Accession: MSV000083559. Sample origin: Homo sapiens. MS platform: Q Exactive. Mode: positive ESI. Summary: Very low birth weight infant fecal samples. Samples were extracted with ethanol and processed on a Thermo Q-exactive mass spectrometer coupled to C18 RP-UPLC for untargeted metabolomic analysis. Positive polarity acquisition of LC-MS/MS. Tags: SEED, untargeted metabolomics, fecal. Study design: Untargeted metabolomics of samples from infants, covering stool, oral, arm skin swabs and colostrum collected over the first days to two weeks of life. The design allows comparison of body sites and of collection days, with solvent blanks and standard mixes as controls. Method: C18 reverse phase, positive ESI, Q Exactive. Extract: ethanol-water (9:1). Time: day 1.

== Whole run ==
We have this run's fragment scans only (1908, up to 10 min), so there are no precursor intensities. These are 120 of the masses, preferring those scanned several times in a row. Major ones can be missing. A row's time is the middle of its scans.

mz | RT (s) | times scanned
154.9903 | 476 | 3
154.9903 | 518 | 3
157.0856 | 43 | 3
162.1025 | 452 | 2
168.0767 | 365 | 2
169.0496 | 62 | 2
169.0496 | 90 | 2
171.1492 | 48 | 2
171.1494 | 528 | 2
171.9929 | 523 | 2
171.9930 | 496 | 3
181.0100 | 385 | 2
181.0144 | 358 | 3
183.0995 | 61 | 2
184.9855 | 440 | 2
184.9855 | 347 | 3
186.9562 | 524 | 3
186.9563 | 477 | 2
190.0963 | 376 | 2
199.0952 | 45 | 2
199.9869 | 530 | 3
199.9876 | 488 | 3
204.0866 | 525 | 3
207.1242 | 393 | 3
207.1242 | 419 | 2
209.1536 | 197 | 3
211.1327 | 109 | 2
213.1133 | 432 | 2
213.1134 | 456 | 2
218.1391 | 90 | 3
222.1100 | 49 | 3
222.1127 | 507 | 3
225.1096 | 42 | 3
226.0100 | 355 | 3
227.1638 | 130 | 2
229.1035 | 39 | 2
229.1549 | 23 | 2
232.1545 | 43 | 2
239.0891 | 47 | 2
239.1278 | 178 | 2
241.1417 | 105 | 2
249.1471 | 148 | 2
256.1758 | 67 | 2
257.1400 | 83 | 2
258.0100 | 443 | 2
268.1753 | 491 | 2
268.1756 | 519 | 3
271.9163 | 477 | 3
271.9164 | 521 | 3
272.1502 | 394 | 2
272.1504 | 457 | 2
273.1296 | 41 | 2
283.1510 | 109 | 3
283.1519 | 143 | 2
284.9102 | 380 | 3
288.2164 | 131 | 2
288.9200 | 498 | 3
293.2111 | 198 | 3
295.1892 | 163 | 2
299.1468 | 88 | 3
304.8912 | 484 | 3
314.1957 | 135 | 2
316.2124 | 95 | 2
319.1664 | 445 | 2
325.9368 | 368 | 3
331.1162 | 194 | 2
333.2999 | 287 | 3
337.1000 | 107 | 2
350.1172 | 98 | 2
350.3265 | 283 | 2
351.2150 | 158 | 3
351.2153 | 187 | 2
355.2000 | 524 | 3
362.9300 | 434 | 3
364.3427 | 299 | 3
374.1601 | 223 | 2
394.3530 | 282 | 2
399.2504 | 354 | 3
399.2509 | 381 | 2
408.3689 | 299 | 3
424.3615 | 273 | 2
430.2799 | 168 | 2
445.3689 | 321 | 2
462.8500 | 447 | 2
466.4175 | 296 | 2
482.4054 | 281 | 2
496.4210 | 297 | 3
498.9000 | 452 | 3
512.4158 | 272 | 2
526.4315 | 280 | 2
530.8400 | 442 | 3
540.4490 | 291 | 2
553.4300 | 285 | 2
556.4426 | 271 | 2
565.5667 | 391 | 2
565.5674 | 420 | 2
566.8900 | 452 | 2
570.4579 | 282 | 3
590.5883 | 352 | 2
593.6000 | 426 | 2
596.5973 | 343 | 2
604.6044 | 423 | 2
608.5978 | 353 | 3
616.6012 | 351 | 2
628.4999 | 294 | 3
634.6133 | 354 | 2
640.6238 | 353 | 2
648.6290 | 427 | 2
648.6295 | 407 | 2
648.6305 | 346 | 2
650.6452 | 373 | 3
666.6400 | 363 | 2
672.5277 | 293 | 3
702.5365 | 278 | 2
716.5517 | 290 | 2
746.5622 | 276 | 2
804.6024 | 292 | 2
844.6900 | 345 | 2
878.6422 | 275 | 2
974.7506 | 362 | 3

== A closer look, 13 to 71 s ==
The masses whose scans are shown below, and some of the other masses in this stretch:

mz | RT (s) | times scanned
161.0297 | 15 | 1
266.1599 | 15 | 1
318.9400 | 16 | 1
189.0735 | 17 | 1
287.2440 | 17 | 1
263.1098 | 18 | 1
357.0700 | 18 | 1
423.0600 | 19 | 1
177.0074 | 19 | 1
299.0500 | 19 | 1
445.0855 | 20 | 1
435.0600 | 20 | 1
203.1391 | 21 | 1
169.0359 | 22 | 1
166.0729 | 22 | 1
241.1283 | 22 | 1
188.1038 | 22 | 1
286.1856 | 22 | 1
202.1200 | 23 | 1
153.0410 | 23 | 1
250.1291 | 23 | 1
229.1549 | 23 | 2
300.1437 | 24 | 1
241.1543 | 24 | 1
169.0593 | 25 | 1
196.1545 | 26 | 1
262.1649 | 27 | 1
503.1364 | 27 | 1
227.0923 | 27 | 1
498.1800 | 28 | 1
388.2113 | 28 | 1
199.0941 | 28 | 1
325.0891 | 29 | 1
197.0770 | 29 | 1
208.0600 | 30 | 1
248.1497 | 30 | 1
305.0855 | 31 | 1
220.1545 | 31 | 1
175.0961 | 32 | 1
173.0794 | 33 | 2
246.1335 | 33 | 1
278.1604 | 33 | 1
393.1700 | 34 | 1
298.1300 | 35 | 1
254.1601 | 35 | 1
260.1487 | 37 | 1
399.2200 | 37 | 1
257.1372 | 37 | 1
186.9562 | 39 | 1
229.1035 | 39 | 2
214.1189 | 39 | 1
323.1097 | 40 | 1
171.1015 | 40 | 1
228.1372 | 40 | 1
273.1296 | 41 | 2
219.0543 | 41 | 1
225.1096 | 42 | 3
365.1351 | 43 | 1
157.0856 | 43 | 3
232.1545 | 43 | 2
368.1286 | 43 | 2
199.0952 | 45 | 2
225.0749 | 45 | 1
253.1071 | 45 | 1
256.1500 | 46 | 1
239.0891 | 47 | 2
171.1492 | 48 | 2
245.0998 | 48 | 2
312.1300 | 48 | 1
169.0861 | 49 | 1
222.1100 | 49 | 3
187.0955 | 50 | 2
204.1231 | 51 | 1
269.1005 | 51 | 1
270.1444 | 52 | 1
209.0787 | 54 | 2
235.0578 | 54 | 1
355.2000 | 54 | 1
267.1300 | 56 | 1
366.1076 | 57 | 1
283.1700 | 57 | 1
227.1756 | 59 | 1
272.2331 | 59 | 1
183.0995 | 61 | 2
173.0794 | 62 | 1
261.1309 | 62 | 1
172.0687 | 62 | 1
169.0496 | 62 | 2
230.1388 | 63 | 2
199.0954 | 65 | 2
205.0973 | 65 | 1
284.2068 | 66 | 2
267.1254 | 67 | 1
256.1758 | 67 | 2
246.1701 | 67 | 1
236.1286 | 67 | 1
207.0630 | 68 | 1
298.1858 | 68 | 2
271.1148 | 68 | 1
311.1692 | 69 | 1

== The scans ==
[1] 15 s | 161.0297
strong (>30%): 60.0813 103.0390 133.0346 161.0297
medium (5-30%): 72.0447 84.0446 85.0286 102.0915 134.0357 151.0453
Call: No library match. Formula: undetermined. Mass differences fit CO to 133.0346.

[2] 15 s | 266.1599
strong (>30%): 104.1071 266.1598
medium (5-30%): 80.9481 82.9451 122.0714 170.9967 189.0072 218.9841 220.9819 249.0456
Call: Best ion formula, uncertain: C11H24NO6+. This scan alone may not settle the call.

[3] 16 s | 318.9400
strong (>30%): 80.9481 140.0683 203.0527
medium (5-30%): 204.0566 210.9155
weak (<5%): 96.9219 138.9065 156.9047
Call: Likely inorganic or metal-containing ion. (p = 0.80)

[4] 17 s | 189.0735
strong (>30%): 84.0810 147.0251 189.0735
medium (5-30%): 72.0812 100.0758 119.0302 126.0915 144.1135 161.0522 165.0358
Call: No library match. Formula: undetermined. By mass alone: 84.0810 C5H10N+. Possible markers: 84.0810 (lysine or pipecolate immonium).

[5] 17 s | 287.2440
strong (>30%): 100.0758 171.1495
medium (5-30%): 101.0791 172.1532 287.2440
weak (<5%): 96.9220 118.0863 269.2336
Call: [M+H]+ of C14H30N4O2, probably N1,N12-Diacetylspermine, CC(=O)NCCCNCCCCNCCCNC(C)=O. (p = 0.72). Class: Carboximidic acids and derivatives.
Candidates for C14H30N4O2 [M+H]+, with the chance of each: N1,N12-Diacetylspermine, CC(=O)NCCCNCCCCNCCCNC(C)=O: 72%; not listed: 28%
Peaks: 100.0758 C5H10NO+ (*CCCNC(C)=O); 118.0863 C5H12NO2+; 171.1495 C9H19N2O+ (*CCCCNCCCNC(C)=O); 269.2336 C14H29N4O+ (H2O lost); 287.2440 C14H31N4O2+ (precursor)

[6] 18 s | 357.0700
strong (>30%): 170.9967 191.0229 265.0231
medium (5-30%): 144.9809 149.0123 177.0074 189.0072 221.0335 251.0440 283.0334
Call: Likely metal adduct ion. (p = 0.77)

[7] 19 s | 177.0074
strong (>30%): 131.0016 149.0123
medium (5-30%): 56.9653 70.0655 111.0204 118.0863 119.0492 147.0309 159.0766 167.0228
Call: Likely metal adduct ion. This scan alone may not settle the call. (p = 0.95)

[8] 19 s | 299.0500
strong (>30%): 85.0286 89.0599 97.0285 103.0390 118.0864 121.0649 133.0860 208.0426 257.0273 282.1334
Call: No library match. Formula: undetermined. By mass alone: 103.0390 C4H7O3+, 89.0599 C4H9O2+, 85.0286 C4H5O2+. Possible markers: 89.0599 (polyethylene glycol unit).

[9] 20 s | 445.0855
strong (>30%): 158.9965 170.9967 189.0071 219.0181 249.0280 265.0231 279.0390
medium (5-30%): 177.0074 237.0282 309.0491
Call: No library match. Candidate ion formulas, none certain: C16H21N4O7S2+, score 0.09. Mass differences fit C6H12O6 to 265.0231.

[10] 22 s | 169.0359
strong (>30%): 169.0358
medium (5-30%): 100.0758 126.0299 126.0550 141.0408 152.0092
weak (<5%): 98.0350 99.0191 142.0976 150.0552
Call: [M+H]+ of C5H4N4O3; best candidate, uncertain: Uric acid, O=c1[nH]c(=O)c2[nH]c(O)nc2[nH]1. (p = 0.50).
Candidates for C5H4N4O3 [M+H]+, with the chance of each: Uric acid, O=c1[nH]c(=O)c2[nH]c(O)nc2[nH]1: 50%; 2,4-dihydro-1H-pyrazolo[4,3-d]pyrimidine-3,5,7-trione, O=c1[nH]c(=O)c2[nH][nH]c(=O)c2[nH]1: 4%; not listed: 46%
Peaks: 98.0350 C3H4N3O+ (C2HNO2 lost); 99.0191 C3H3N2O2+ (C2H2N2O lost); 126.0299 C4H4N3O2+ (HNCO lost); 141.0408 C4H5N4O2+ (CO lost); 169.0358 C5H5N4O3+ (precursor)

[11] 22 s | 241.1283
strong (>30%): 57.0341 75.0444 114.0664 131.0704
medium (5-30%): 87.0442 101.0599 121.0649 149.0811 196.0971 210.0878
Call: Likely formula C9H20O7 ([M+H]+, ion C9H21O7+). (p = 0.98). Class: Glycerolipids.
Candidates for C9H20O7 [M+H]+, with the chance of each: OCC(O)COCC(O)COCC(O)CO: 12%; OCC(O)COCC(CO)OCC(O)CO: 4%; OCC(O)COCC(O)COC(CO)CO: 3%; not listed: 81%
Peaks: 57.0341 C3H5O+; 75.0444 C3H7O2+; 87.0442 C4H7O2+; 101.0599 C5H9O2+; 121.0649 C8H9O+; 131.0704 C6H11O3+; 149.0811 C6H13O4+ (C3H8O3 lost)

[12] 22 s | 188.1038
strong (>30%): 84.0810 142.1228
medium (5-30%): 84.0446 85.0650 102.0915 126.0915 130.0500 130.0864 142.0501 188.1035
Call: Best ion formula, uncertain: C7H14N3O3+. The call may need more than this one scan. (p = 0.81).
Candidates for C7H13N3O3 [M+H]+, with the chance of each: 5-guanidino-3-methyl-2-oxopentanoic acid, CC(CCNC(=N)N)C(=O)C(=O)O: 8%; 6-(diaminomethylideneamino)-2-oxohexanoic acid, NC(N)=NCCCCC(=O)C(=O)O: 3%; not listed: 89%
Peaks: 84.0446 C4H6NO+; 84.0810 C5H10N+; 85.0650 C5H9O+; 102.0915 C5H12NO+ (C2H2N2O2 lost); 130.0500 C5H8NO3+ (C2H6N2 lost); 130.0864 C6H12NO2+ (CH2N2O lost); 142.0501 C6H8NO3+ (CH6N2 lost); 188.1035 C7H14N3O3+ (precursor)

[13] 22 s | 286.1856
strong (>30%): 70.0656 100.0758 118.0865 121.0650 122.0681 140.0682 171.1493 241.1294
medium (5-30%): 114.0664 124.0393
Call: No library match. Formula: undetermined. By mass alone: 118.0865 C5H12NO2+, 70.0656 C4H8N+. Possible markers: 70.0656 (proline immonium).

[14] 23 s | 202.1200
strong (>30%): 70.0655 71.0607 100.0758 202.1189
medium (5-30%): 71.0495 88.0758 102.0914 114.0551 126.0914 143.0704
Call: Likely formula C8H15N3O3 ([M+H]+, ion C8H16N3O3+). (p = 0.75).
Peaks: 70.0655 C4H8N+; 71.0495 C4H7O+; 71.0607 C3H7N2+; 88.0758 C4H10NO+; 100.0758 C5H10NO+; 102.0914 C5H12NO+; 114.0551 C5H8NO2+ (C3H8N2O lost); 126.0914 C7H12NO+ (CH4N2O2 lost); 143.0704 C7H11O3+ (CH5N3 lost); 202.1189 C8H16N3O3+ (precursor)

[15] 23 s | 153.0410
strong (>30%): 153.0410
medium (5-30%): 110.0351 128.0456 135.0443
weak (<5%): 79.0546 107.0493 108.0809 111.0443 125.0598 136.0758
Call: Likely formula C5H4N4O2 ([M+H]+, ion C5H5N4O2+).

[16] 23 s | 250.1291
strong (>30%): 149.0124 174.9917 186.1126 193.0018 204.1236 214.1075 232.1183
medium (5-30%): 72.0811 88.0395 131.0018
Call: Likely formula C10H19NO6 ([M+H]+, ion C10H20NO6+). (p = 0.90). Class: Carboxylic acids and derivatives.
Candidates for C10H19NO6 [M+H]+, with the chance of each: CC(C)C(NCC1(O)OCC(O)C1O)C(=O)O (in silico): 14%; CC(C)C(NCC(=O)C(O)C(O)CO)C(=O)O: 13%; O=C(O)CCCCNCC1(O)OCC(O)C1O: 4%; not listed: 69%
Peaks: 72.0811 C4H10N+; 88.0395 C3H6NO2+; 186.1126 C9H16NO3+ (CH2O2 + H2O lost); 204.1236 C9H18NO4+ (CH2O2 lost); 214.1075 C10H16NO4+ (2 H2O lost); 232.1183 C10H18NO5+ (H2O lost)

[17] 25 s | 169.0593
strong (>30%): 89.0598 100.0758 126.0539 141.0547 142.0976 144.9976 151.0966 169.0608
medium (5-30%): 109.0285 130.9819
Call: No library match. Formula: undetermined. Mass differences fit HNCO to 126.0539. By mass alone: 89.0598 C4H9O2+. Possible markers: 89.0598 (polyethylene glycol unit).

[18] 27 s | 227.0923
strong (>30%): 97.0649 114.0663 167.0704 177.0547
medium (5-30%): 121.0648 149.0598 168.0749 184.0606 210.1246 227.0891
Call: Best ion formula, uncertain: C11H15O5+. (p = 0.84).
Candidates for C11H14O5 [M+H]+, with the chance of each: COC(=O)C1=COC(O)C2C1CC1OC12C: 14%; not listed: 86%
Peaks: 97.0649 C6H9O+; 121.0648 C8H9O+; 149.0598 C9H9O2+ (C2H6O3 lost); 167.0704 C9H11O3+ (C2H4O2 lost); 177.0547 C10H9O3+; 227.0891 C11H15O5+ (precursor)

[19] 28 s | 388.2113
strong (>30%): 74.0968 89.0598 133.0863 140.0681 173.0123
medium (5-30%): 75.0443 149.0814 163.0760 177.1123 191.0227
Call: Best ion formula, uncertain: C22H30NO5+. This scan alone may not settle the call. (p = 0.70).
Peaks: 74.0968 C4H12N+; 75.0443 C3H7O2+; 149.0814 C6H13O4+; 163.0760 C10H11O2+

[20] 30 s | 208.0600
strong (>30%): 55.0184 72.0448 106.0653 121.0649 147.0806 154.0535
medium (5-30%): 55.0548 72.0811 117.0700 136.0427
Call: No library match. Formula: undetermined. By mass alone: 106.0653 C7H8N+, 72.0811 C4H10N+, 72.0448 C3H6NO+, 55.0548 C4H7+, 55.0184 C3H3O+.

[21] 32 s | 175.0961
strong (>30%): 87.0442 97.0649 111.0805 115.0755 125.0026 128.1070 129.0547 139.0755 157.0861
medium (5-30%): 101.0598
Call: Likely formula C8H14O4 ([M+H]+, ion C8H15O4+). (p = 0.89).
Peaks: 87.0442 C4H7O2+ (C4H8O2 lost); 97.0649 C6H9O+ (C2H6O3 lost); 101.0598 C5H9O2+ (C3H6O2 lost); 111.0805 C7H11O+ (CH2O2 + H2O lost); 115.0755 C6H11O2+ (C2H4O2 lost); 129.0547 C6H9O3+ (C2H6O lost); 139.0755 C8H11O2+ (2 H2O lost); 157.0861 C8H13O3+ (H2O lost)

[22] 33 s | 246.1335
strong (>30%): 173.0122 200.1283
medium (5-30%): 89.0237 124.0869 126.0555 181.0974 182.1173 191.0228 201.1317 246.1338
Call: Likely formula C11H19NO5 ([M+H]+, ion C11H20NO5+). (p = 0.79). Class: Carboxylic acids and derivatives.
Peaks: 89.0237 C3H5O3+; 126.0555 C6H8NO2+; 182.1173 C10H16NO2+ (CH2O2 + H2O lost); 200.1283 C10H18NO3+ (CH2O2 lost); 246.1338 C11H20NO5+ (precursor)

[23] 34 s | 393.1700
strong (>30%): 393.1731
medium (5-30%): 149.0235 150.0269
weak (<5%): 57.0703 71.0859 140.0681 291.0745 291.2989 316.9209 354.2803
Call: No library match. Formula: undetermined. By mass alone: 71.0859 C5H11+, 57.0703 C4H9+.

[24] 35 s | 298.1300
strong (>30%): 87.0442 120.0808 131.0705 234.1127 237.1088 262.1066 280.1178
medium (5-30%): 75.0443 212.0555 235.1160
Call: Best ion formula, uncertain: C14H20NO6+. This scan alone may not settle the call. (p = 0.61).
Candidates for C14H19NO6 [M+H]+, with the chance of each: O=C(O)C(Cc1ccccc1)NCC1(O)OCC(O)C1O: 13%; O=C(O)C(Cc1ccccc1)NCC(=O)C(O)C(O)CO: 10%; not listed: 77%
Peaks: 75.0443 C3H7O2+; 87.0442 C4H7O2+; 120.0808 C8H10N+; 131.0705 C6H11O3+; 212.0555 C9H10NO5+ (C5H10O lost); 234.1127 C13H16NO3+ (CH2O2 + H2O lost); 262.1066 C14H16NO4+ (2 H2O lost); 280.1178 C14H18NO5+ (H2O lost)

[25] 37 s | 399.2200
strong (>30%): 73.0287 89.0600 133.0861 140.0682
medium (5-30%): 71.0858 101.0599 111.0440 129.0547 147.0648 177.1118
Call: Likely formula C17H34O10 ([M+H]+, ion C17H35O10+). This scan alone may not settle the call. (p = 0.78).
Candidates for C17H34O10 [M+H]+, with the chance of each: O=COCCOCCOCCOCCOCCOCCOCCOCCO (in silico): 12%; O=C(O)CCOCCOCCOCCOCCOCCOCCOCCO: 11%; not listed: 77%
Peaks: 71.0858 C5H11+; 73.0287 C3H5O2+; 89.0600 C4H9O2+; 101.0599 C5H9O2+; 111.0440 C6H7O2+; 129.0547 C6H9O3+; 133.0861 C6H13O3+; 147.0648 C6H11O4+; 177.1118 C8H17O4+

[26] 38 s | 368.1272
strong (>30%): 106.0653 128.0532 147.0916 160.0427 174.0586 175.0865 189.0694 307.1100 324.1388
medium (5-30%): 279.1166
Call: [M+H]+ of C16H21N3O5S; a weak lead is CC1(C)SC(C(NC(=O)C(N)c2ccccc2)C(=O)O)NC1C(=O)O or something close to it. (p = 0.58). Class: Carboxylic acids and derivatives.
Peaks: 106.0653 C7H8N+; 128.0532 C6H10NS+; 147.0916 C9H11N2+; 160.0427 C6H10NO2S+; 174.0586 C7H12NO2S+; 175.0865 C10H11N2O+; 279.1166 C14H19N2O2S+ (C2H3NO3 lost); 307.1100 C15H19N2O3S+ (CH3NO2 lost); 324.1388 C15H22N3O3S+ (CO2 lost)

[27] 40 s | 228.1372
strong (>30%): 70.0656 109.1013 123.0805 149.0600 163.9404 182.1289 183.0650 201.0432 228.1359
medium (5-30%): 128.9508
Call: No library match. Formula: undetermined. By mass alone: 109.1013 C8H13+, 70.0656 C4H8N+. Possible markers: 70.0656 (proline immonium).

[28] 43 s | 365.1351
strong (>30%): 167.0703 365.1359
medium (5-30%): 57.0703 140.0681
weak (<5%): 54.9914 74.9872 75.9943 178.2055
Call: Best ion formula, uncertain: C20H22NaO5+. This scan alone may not settle the call. (p = 0.76).
Peaks: 57.0703 C4H9+; 167.0703 C9H11O3+; 365.1359 C20H22NaO5+ (precursor)

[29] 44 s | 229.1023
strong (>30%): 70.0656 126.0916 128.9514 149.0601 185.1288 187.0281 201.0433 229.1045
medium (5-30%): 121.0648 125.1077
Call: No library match. Formula: undetermined. By mass alone: 126.0916 C7H12NO+, 125.1077 C7H13N2+, 70.0656 C4H8N+. Possible markers: 70.0656 (proline immonium).

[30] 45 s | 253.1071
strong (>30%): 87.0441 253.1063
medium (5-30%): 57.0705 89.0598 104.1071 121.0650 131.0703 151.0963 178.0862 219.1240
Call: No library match. Formula: undetermined. By mass alone: 121.0650 C8H9O+, 104.1071 C5H14NO+, 89.0598 C4H9O2+, 87.0441 C4H7O2+, 57.0705 C4H9+. Possible markers: 104.1071 (choline), 89.0598 (polyethylene glycol unit).

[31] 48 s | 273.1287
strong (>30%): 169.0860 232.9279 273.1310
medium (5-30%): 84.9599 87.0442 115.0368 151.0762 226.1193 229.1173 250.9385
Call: Likely inorganic or metal-containing ion. This scan alone may not settle the call. (p = 0.54)

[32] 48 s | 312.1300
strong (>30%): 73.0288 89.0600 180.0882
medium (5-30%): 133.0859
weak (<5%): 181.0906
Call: [M+H]+ of C12H17N5O5; a weak lead is N2,N2-Dimethylguanosine, CN(C)c1nc2c(ncn2C2OC(CO)C(O)C2O)c(=O)[nH]1 or something close to it. (p = 0.53). Class: Purine nucleosides.
Candidates for C12H17N5O5 [M+H]+, with the chance of each: N2,N2-Dimethylguanosine, CN(C)c1nc2c(ncn2C2OC(CO)C(O)C2O)c(=O)[nH]1: 17%; OCCNc1ncnc2c1ncn2C1OC(CO)C(O)C1O: 3%; not listed: 80%
Peaks: 73.0288 C3H5O2+; 89.0600 C4H9O2+; 133.0859 C6H13O3+; 180.0882 C7H10N5O+

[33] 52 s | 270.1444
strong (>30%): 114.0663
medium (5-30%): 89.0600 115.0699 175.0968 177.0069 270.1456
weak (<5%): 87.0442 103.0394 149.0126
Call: Best ion formula, uncertain: C12H20N3O4+. This ion alone may not settle the call. (p = 0.56).
Peaks: 87.0442 C4H7O2+; 89.0600 C4H9O2+; 103.0394 C4H7O3+; 114.0663 C4H8N3O+; 175.0968 C8H15O4+ (C4H5N3 lost); 270.1456 C12H20N3O4+ (precursor)

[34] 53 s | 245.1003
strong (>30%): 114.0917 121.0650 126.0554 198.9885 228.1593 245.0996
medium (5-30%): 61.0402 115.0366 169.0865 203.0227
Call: Best ion formula, uncertain: C9H18NaO6+. This scan alone may not settle the call.

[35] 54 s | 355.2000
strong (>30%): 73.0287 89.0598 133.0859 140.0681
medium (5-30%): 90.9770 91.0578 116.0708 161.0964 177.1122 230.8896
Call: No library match. Formula: undetermined. By mass alone: 116.0708 C5H10NO2+, 89.0598 C4H9O2+, 73.0287 C3H5O2+. Possible markers: 89.0598 (polyethylene glycol unit).

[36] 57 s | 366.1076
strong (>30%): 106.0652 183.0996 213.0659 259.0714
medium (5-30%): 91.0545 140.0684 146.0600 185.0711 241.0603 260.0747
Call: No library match. Formula: undetermined. By mass alone: 106.0652 C7H8N+, 91.0545 C7H7+. Possible markers: 91.0545 (benzyl or tropylium).

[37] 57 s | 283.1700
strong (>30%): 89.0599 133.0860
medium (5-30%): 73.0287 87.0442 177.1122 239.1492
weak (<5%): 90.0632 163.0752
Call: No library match. Formula: undetermined. By mass alone: 89.0599 C4H9O2+, 87.0442 C4H7O2+, 73.0287 C3H5O2+. Possible markers: 89.0599 (polyethylene glycol unit).

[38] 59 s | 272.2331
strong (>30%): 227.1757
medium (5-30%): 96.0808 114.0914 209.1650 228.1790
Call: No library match. Candidate ion formulas, none certain: C14H30N3O2+, score 0.61. Top candidate: [M+H]+ of C14H29N3O2. If C14H30N3O2+: assigned product ions: 227.1757 C12H23N2O2+, 209.1650 C12H21N2O+, 114.0914 C6H12NO+, 96.0808 C6H10N+. Mass differences fit C2H7N to 227.1757.

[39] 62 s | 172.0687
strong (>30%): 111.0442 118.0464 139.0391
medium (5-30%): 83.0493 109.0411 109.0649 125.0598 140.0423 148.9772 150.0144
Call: Likely formula C8H10O4 ([M+H]+, ion C8H11O4+). The selected precursor is its M+1 isotope peak. (p = 0.93)

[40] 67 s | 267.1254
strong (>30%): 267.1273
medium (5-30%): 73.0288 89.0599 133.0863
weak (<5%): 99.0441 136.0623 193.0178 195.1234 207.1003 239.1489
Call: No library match. Candidate ion formulas, none certain: C11H23O5S+, score 0.24. By mass alone: 133.0863 C6H13O3+, 89.0599 C4H9O2+, 73.0288 C3H5O2+. Possible markers: 133.0863 (polyethylene glycol unit), 89.0599 (polyethylene glycol unit).

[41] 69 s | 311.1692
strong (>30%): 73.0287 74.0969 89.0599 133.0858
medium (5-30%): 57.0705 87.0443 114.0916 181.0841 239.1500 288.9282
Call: [M+H]+ of C13H26O8; a weak lead is O=COCCOCCOCCOCCOCCOCCO or something close to it. (p = 0.52). Class: Carboxylic acids and derivatives.
Candidates for C13H26O8 [M+H]+, with the chance of each: O=COCCOCCOCCOCCOCCOCCO: 40%; O=C(O)CCOCCOCCOCCOCCOCCO: 3%; not listed: 57%
Peaks: 57.0705 C4H9+; 73.0287 C3H5O2+; 87.0443 C4H7O2+; 89.0599 C4H9O2+; 133.0858 C6H13O3+; 239.1500 C10H23O6+ (C3H4O2 lost)

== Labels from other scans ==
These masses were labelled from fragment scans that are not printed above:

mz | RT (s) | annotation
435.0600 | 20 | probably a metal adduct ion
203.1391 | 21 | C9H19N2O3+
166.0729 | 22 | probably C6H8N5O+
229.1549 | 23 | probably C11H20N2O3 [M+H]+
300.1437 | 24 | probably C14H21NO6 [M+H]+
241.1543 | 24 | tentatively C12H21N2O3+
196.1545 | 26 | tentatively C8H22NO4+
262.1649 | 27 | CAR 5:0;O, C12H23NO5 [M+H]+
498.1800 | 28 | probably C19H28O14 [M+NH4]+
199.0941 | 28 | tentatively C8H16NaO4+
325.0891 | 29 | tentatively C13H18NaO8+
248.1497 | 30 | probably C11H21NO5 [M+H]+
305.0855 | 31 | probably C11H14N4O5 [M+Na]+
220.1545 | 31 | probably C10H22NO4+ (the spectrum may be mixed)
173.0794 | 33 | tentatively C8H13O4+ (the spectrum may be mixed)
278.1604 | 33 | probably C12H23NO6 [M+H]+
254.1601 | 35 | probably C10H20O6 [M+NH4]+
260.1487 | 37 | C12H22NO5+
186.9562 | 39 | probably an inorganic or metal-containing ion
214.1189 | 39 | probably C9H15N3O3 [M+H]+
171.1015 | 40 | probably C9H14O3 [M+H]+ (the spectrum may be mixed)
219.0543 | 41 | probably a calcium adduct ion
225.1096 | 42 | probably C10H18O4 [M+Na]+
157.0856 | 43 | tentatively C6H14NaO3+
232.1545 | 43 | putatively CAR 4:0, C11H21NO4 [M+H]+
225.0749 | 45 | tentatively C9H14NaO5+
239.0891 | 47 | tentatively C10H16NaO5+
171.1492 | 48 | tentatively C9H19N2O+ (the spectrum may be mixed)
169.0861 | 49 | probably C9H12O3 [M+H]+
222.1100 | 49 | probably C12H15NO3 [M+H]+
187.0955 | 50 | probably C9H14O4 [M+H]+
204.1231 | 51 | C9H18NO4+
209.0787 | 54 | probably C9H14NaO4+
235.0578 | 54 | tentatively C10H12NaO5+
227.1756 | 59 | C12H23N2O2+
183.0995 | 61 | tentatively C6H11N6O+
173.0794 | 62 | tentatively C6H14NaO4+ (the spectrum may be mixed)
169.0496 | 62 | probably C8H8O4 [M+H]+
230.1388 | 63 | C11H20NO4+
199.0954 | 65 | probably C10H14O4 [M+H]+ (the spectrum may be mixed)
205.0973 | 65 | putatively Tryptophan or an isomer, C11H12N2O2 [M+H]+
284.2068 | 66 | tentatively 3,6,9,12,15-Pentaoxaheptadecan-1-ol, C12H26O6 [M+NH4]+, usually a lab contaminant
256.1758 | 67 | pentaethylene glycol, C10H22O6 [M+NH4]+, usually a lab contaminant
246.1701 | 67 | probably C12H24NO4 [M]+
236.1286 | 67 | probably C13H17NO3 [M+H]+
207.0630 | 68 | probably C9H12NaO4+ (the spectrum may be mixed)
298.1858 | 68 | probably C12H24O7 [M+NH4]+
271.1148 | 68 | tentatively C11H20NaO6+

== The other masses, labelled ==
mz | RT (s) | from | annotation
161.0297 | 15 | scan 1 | unlabelled
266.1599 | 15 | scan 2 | tentatively C11H24NO6+
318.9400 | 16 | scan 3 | probably an inorganic or metal-containing ion
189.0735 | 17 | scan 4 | unlabelled
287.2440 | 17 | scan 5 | likely N1,N12-Diacetylspermine, C14H30N4O2 [M+H]+
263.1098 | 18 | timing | probably [M+Na]+ of the molecule that gives 241.1283 (C9H20O7)
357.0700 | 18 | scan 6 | probably a metal adduct ion
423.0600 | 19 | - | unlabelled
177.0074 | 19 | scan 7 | probably a metal adduct ion
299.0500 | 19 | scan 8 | unlabelled
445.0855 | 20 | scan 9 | unlabelled
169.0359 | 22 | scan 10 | tentatively Uric acid, C5H4N4O3 [M+H]+
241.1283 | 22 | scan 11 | probably C9H20O7 [M+H]+
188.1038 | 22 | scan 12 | tentatively C7H14N3O3+
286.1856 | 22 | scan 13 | unlabelled
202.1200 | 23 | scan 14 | probably C8H15N3O3 [M+H]+
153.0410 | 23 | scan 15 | probably C5H4N4O2 [M+H]+
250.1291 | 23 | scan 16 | probably C10H19NO6 [M+H]+
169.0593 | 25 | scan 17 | unlabelled
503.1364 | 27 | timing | probably [M+Na]+ of the molecule that gives 498.1800 (C19H28O14)
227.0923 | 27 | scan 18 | tentatively C11H15O5+
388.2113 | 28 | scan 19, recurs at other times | tentatively C22H30NO5+ (perhaps background, or a peak's tail)
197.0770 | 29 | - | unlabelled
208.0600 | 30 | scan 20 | unlabelled
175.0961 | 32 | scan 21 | probably C8H14O4 [M+H]+
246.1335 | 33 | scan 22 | probably C11H19NO5 [M+H]+
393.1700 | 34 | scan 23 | unlabelled
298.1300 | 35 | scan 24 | tentatively C14H20NO6+
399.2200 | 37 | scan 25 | probably C17H34O10 [M+H]+
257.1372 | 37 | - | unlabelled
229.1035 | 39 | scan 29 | unlabelled
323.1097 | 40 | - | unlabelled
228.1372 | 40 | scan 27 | unlabelled
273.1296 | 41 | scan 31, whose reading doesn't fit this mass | unlabelled
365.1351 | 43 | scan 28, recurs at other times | tentatively C20H22NaO5+ (perhaps background, or a peak's tail)
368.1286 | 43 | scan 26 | tentatively CC1(C)SC(C(NC(=O)C(N)c2ccccc2)C(=O)O)NC1C(=O)O or an isomer, C16H21N3O5S [M+H]+
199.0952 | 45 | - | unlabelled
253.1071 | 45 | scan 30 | unlabelled
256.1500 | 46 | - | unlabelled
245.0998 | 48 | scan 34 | tentatively C9H18NaO6+
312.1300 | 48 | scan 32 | tentatively N2,N2-Dimethylguanosine or an isomer, C12H17N5O5 [M+H]+
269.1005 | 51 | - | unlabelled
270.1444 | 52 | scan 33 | tentatively C12H20N3O4+
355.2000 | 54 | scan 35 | unlabelled
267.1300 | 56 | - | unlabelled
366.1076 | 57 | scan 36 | unlabelled
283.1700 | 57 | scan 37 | unlabelled
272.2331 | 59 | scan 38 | unlabelled
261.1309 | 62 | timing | probably [M+Na]+ of the molecule that gives 256.1758 (pentaethylene glycol), usually a lab contaminant
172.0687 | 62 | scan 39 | perhaps an isotope peak of C8H11O4+
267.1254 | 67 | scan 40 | unlabelled
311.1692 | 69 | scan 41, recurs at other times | tentatively O=COCCOCCOCCOCCOCCOCCO or an isomer, C13H26O8 [M+H]+, usually a lab contaminant (perhaps background, or a peak's tail)

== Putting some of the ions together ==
- At 22 s, 2 masses probably come from one molecule, C9H20O7: 241.1283 [M+H]+ and 263.1098 [M+Na]+.
- At 28 s, 2 masses probably come from one molecule, C19H28O14: 498.1800 [M+NH4]+ and 503.1364 [M+Na]+.
- At 67 s, 2 masses probably come from one molecule, pentaethylene glycol (C10H22O6), usually a lab contaminant: 256.1758 [M+NH4]+ and 261.1309 [M+Na]+.